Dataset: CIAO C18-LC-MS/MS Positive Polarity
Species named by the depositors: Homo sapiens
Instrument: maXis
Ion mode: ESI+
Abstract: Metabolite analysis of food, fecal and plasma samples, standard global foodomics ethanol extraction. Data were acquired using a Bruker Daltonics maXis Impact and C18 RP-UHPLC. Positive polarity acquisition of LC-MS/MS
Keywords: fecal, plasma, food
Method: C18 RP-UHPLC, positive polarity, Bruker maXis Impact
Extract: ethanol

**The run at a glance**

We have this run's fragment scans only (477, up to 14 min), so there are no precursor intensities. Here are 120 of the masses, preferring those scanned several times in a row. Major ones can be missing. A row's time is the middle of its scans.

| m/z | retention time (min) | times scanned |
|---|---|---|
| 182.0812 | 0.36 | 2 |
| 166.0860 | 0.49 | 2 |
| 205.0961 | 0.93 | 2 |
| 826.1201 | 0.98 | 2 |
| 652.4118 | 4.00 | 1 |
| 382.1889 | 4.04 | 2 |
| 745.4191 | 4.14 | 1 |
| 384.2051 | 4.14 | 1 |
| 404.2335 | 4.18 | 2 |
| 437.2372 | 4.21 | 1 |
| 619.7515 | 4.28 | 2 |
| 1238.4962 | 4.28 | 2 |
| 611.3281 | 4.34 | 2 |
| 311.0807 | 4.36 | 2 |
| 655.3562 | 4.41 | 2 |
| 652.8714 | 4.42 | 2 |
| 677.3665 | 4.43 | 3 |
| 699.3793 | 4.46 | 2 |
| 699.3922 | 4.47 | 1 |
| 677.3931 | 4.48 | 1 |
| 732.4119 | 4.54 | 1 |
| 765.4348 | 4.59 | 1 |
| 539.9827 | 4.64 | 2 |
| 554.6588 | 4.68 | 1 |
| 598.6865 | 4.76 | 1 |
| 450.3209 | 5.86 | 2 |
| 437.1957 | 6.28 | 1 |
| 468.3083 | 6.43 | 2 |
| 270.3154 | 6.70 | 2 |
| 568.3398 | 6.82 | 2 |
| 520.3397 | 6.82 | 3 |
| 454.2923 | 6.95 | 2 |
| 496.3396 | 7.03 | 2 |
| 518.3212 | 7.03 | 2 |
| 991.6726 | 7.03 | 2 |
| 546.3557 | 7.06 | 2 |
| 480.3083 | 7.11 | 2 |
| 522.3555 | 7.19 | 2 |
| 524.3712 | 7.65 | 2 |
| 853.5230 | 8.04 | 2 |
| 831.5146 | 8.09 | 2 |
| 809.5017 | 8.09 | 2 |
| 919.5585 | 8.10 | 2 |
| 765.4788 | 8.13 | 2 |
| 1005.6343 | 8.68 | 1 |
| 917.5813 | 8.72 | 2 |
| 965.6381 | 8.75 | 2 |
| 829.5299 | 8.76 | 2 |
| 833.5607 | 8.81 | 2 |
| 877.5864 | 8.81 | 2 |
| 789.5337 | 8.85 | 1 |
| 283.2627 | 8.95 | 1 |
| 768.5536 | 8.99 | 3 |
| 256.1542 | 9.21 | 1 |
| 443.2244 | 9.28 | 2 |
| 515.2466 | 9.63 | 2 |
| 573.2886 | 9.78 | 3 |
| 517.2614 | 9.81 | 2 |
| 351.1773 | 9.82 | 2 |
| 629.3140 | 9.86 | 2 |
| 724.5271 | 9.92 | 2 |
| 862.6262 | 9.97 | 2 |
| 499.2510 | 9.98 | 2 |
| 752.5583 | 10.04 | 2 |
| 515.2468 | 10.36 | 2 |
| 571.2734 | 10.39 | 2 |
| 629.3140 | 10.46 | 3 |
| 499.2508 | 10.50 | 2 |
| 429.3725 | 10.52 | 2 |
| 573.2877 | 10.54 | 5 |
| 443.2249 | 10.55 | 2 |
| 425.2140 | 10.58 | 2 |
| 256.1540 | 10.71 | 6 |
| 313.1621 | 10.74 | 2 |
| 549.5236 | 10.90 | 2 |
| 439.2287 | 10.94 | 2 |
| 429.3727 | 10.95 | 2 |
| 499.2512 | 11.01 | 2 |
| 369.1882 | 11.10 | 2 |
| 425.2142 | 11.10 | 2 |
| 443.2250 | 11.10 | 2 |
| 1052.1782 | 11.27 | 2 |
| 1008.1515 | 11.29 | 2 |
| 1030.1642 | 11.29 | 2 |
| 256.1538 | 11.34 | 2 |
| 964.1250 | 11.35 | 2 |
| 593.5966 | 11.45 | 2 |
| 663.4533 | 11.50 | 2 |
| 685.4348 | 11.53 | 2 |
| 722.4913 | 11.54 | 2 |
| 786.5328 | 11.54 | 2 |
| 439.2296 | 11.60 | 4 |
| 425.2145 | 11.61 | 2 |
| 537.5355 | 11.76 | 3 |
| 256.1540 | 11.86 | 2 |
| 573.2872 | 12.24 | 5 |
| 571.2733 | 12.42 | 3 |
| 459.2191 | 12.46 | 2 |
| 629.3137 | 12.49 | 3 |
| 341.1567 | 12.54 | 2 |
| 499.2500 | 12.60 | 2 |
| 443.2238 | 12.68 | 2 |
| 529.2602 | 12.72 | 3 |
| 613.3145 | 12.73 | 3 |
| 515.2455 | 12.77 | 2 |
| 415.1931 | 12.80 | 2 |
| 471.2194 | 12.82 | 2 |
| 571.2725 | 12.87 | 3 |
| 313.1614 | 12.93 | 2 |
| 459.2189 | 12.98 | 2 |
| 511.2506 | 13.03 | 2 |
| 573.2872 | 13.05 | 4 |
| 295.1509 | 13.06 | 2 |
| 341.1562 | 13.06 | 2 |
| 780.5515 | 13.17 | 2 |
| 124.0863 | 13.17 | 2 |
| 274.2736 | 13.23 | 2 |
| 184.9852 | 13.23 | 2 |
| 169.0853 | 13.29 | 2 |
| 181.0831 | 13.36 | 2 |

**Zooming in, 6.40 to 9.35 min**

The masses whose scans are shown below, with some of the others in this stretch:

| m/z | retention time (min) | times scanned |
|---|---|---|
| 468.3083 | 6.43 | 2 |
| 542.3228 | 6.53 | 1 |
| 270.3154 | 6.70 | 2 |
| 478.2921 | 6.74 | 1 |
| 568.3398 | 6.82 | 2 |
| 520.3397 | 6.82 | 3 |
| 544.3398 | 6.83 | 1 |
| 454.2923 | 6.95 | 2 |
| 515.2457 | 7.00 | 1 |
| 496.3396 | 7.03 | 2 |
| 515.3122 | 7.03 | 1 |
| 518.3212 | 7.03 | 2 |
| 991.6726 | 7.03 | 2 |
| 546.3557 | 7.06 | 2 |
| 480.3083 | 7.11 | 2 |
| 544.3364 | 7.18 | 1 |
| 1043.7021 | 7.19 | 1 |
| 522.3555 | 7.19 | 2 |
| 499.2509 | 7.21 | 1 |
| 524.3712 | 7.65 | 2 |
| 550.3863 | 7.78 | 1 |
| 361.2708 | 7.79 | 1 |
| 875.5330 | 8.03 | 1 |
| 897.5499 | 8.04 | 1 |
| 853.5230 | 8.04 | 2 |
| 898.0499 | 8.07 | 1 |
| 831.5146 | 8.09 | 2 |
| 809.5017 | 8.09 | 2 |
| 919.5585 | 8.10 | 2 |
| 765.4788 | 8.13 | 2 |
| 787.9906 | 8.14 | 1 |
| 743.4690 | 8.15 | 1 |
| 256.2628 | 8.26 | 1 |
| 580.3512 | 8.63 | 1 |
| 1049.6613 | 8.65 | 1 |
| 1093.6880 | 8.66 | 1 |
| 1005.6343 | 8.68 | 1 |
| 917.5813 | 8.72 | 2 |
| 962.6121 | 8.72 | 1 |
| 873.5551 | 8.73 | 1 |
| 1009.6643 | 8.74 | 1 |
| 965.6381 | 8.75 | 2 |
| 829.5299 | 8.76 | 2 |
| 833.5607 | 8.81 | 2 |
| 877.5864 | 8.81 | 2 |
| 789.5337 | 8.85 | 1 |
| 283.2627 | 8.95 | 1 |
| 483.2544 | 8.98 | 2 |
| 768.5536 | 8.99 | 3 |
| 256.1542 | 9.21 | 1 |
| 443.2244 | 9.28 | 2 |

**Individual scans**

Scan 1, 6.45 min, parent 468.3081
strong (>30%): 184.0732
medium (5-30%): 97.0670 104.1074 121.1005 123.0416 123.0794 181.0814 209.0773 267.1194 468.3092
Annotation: LPC 14:0, C22H46NO7P, [M+H]+; lysophosphatidylcholine by its class-specific fragments.

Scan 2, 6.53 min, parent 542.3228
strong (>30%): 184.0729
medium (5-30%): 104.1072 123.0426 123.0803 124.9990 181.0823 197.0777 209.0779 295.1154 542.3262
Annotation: Fragments are those of a lysophosphatidylcholine. Mass fits LPC 20:5, C28H48NO7P, as [M+H]+.

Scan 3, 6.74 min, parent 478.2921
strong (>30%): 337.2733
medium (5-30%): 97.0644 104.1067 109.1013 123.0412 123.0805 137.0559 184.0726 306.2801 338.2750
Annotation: Ion formula C23H45NO7P+; adduct and structure open. Likely class: Glycerophospholipids.

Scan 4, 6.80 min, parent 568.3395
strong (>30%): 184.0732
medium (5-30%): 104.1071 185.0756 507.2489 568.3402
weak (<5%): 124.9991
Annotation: Lipid: LPC 22:6 (C30H50NO7P, [M+H]+). The chain is known only by its carbons and double bonds.

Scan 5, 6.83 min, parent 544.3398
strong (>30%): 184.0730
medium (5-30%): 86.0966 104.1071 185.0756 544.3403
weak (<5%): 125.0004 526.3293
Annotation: Lipid: LPC 20:4 (C28H50NO7P, [M+H]+).

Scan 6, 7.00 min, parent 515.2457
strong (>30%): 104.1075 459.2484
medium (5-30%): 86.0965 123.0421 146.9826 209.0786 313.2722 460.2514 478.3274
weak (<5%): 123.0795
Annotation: Ion formula probably C21H35N6O9+. The call may need more than this one scan.

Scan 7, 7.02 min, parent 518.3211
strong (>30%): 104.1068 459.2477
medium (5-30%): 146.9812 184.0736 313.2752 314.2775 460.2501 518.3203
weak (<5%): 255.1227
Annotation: Tentative: LPC 16:0 (C24H50NO7P, [M+Na]+).

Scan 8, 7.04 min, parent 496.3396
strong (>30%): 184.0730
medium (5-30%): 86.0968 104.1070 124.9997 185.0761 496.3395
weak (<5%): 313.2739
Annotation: Elutes with scan 7, and the two masses fit one molecule, C24H50NO7P, as [M+Na]+ there and [M+H]+ here. lysophosphatidylcholine; LPC 16:0; C24H50NO7P; [M+H]+.

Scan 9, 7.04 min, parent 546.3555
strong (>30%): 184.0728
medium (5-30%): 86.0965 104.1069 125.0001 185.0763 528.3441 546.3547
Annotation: Lipid: LPC 20:3 (C28H52NO7P, [M+H]+). The chain is known only by its carbons and double bonds.

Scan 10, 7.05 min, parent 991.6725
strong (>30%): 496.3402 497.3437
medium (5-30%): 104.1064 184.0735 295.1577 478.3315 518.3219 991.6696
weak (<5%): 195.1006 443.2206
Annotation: Elutes with scan 8, and the two masses fit one molecule, C24H50NO7P, as [M+H]+ there and [2M+H]+ here. The ion is then C48H101N2O14P2+.

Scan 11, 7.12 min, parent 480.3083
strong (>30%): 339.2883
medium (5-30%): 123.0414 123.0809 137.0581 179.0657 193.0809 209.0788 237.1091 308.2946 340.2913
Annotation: Level 3: LPE 18:1 | C23H46NO7P | [M+H]+.

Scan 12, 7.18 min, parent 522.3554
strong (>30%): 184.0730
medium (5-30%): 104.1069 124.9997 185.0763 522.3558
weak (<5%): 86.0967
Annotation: Lipid: LPC 18:1 (C26H52NO7P, [M+H]+).

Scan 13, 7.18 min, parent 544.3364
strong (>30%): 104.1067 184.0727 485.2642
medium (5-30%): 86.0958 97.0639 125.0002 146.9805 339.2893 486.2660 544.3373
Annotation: Appears at about the same time as scan 12, and the two masses fit one molecule, C26H52NO7P, as [M+H]+ there and [M+Na]+ here. The ion is then C26H52NNaO7P+.

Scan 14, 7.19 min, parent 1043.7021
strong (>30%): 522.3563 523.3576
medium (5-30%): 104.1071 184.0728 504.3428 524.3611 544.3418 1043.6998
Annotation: Appears at about the same time as scan 12, and together they fit one molecule, C26H52NO7P, as [M+H]+ there and [2M+H]+ here. So this ion is probably C52H105N2O14P2+.

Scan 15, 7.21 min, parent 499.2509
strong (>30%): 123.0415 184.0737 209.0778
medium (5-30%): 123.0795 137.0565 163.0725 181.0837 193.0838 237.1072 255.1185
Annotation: Unassigned.

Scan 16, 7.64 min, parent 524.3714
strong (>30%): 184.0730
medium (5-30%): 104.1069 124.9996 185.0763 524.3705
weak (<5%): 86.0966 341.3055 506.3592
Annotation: Level 3: LPC 18:0 | C26H54NO7P | [M+H]+. Branching and the place of the chain on the backbone are not determined.

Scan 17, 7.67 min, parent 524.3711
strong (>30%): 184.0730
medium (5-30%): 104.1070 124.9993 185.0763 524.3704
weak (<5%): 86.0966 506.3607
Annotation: Lipid: LPC 18:0 (C26H54NO7P, [M+H]+).

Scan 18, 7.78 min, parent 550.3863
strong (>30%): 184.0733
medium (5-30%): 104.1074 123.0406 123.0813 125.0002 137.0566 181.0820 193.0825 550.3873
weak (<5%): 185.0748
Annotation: Lipid: LPC 20:1 (C28H56NO7P, [M+H]+).

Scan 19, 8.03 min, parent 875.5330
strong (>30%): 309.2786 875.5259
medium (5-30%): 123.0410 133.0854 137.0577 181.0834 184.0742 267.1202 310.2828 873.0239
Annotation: Unassigned.

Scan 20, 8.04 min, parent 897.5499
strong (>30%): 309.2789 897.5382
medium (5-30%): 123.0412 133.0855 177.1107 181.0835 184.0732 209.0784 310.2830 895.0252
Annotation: Fragments with one fitting formula: 133.0855 C6H13O3+. Often a marker: 133.0855 (polyethylene glycol unit); isomers are possible.

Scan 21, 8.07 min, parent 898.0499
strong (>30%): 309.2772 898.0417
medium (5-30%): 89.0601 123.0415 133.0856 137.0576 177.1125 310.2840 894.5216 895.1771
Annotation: Fragments with one fitting formula: 133.0856 C6H13O3+, 89.0601 C4H9O2+. Often a marker: 133.0856 (polyethylene glycol unit); isomers are possible.

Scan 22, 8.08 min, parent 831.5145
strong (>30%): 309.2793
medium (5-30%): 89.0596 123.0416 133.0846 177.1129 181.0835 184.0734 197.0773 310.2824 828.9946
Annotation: Fragments with one fitting formula: 89.0596 C4H9O2+.

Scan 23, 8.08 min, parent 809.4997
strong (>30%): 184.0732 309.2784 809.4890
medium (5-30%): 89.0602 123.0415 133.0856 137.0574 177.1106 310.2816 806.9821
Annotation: Fragments with one fitting formula: 133.0856 C6H13O3+, 89.0602 C4H9O2+.

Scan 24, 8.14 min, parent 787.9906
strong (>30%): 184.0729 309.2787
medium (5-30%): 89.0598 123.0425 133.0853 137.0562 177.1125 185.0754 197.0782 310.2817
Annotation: Fragments with one fitting formula: 89.0598 C4H9O2+.

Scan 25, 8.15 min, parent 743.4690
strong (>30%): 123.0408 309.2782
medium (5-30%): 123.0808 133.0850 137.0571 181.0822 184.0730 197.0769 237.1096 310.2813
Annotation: Not annotated.

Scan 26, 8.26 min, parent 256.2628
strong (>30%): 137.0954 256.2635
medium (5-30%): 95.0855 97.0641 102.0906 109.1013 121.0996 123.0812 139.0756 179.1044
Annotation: Ion formula probably C16H34NO+. This scan alone may not settle the call.

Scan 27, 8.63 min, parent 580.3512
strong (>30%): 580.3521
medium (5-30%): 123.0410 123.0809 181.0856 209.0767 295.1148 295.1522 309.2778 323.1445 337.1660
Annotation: No annotation.

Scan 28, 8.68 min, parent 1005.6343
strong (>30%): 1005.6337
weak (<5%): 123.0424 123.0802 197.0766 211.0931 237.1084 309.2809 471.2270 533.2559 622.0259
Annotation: No annotation.

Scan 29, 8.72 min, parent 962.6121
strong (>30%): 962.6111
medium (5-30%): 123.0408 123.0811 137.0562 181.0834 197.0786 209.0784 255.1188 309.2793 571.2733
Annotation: Not annotated.

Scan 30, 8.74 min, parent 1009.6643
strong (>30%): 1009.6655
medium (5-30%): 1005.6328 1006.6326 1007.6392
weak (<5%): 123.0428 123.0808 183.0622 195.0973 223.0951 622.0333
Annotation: No confident match or formula.

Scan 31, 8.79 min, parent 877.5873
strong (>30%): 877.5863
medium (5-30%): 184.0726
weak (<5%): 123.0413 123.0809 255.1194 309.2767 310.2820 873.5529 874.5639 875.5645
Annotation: No annotation.

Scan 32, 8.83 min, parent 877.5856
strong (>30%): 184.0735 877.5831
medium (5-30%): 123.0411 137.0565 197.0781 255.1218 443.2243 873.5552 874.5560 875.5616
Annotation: Unassigned.

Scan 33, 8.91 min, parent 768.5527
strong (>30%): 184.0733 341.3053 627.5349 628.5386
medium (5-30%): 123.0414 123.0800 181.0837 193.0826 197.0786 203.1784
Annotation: Ion formula C43H79NO8P+; adduct and structure open. Likely class: Glycerophospholipids.

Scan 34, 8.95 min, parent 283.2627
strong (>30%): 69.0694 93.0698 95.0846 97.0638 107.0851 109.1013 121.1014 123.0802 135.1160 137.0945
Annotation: C18H35O2+; most likely C18H34O2 as [M+H]+. No structure assigned.

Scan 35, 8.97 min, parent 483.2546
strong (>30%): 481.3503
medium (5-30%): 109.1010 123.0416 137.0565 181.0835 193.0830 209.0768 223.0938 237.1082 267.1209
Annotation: Fragments with one fitting formula: 109.1010 C8H13+.

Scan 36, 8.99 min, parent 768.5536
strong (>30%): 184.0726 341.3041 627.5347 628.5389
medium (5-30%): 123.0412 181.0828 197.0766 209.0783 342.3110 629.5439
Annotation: Ion formula C43H79NO8P+; adduct and structure open.

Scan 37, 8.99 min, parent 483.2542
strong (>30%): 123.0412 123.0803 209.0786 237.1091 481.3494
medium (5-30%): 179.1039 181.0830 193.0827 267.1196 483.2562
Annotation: No confident match or formula.

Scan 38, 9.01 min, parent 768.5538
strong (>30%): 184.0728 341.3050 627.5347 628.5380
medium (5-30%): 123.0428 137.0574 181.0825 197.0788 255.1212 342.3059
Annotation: Ion formula C43H79NO8P+; adduct and structure open.

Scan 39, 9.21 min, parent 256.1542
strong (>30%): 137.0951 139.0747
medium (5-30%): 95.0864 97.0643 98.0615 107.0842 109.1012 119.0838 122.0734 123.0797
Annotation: Ion formula probably C13H22NO4+. This scan alone may not settle the call.

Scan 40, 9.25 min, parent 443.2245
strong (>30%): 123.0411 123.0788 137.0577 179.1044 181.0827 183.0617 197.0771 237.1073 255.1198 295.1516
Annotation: Ion formula probably C20H36NaO9+. This scan alone may not settle the call.

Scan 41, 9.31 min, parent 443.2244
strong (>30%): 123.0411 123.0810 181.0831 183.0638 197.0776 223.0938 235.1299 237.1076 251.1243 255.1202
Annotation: C20H36NaO9+; most likely C20H36O9 as [M+Na]+. No structure assigned.

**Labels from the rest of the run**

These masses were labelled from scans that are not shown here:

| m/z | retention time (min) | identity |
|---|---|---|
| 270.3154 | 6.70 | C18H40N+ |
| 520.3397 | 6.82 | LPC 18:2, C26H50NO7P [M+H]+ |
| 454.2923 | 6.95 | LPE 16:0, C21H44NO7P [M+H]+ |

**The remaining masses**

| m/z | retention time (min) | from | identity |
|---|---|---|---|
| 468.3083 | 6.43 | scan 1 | LPC 14:0, C22H46NO7P [M+H]+ |
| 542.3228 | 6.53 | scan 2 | LPC 20:5, C28H48NO7P [M+H]+ |
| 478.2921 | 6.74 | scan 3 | C23H45NO7P+ |
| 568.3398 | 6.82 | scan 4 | LPC 22:6, C30H50NO7P [M+H]+ |
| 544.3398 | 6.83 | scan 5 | LPC 20:4, C28H50NO7P [M+H]+ |
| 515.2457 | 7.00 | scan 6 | tentatively C21H35N6O9+ |
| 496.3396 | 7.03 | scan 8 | LPC 16:0, C24H50NO7P [M+H]+ |
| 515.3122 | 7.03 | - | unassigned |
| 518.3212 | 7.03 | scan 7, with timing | probably [M+Na]+ of the molecule that gives 496.3396 (LPC 16:0) |
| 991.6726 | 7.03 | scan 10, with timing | probably [2M+H]+ of the molecule that gives 496.3396 (LPC 16:0) |
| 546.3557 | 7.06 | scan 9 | LPC 20:3, C28H52NO7P [M+H]+ |
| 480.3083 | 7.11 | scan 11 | LPE 18:1, C23H46NO7P [M+H]+ |
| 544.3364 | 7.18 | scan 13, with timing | probably [M+Na]+ of the molecule that gives 522.3555 (LPC 18:1) |
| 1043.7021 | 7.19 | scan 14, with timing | probably [2M+H]+ of the molecule that gives 522.3555 (LPC 18:1) |
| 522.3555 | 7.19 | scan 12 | LPC 18:1, C26H52NO7P [M+H]+ |
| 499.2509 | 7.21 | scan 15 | unassigned |
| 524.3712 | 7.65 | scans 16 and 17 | LPC 18:0, C26H54NO7P [M+H]+ |
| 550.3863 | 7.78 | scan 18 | LPC 20:1, C28H56NO7P [M+H]+ |
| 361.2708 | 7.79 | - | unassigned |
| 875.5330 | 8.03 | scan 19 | unassigned |
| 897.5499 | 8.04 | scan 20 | unassigned |
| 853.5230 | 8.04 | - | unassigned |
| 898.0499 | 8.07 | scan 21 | unassigned |
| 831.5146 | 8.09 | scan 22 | unassigned |
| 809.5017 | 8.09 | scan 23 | unassigned |
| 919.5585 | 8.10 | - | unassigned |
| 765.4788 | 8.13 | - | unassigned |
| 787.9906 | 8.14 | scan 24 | unassigned |
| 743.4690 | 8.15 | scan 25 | unassigned |
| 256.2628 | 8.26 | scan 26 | tentatively C16H34NO+ |
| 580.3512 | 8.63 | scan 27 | unassigned |
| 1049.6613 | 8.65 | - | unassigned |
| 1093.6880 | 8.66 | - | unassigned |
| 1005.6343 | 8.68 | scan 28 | unassigned |
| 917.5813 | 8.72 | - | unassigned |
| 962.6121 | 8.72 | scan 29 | unassigned |
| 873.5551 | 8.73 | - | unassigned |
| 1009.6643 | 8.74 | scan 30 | unassigned |
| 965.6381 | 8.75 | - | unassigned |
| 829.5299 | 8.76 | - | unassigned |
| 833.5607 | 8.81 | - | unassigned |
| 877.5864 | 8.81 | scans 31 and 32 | unassigned |
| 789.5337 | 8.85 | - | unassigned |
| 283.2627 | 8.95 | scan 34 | probably C18H34O2 [M+H]+ |
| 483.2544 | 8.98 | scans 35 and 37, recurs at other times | unassigned (perhaps background, or a peak's tail) |
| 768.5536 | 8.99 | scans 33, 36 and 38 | C43H79NO8P+ |
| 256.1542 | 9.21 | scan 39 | tentatively C13H22NO4+ |
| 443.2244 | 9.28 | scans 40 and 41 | probably C20H36O9 [M+Na]+ |

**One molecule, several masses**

- At 7.03 min, 3 masses probably come from one molecule, LPC 16:0 (C24H50NO7P): 496.3396 [M+H]+, 518.3212 [M+Na]+ and 991.6726 [2M+H]+.
- At 7.19 min, 3 masses probably come from one molecule, LPC 18:1 (C26H52NO7P): 522.3555 [M+H]+, 544.3364 [M+Na]+ and 1043.7021 [2M+H]+.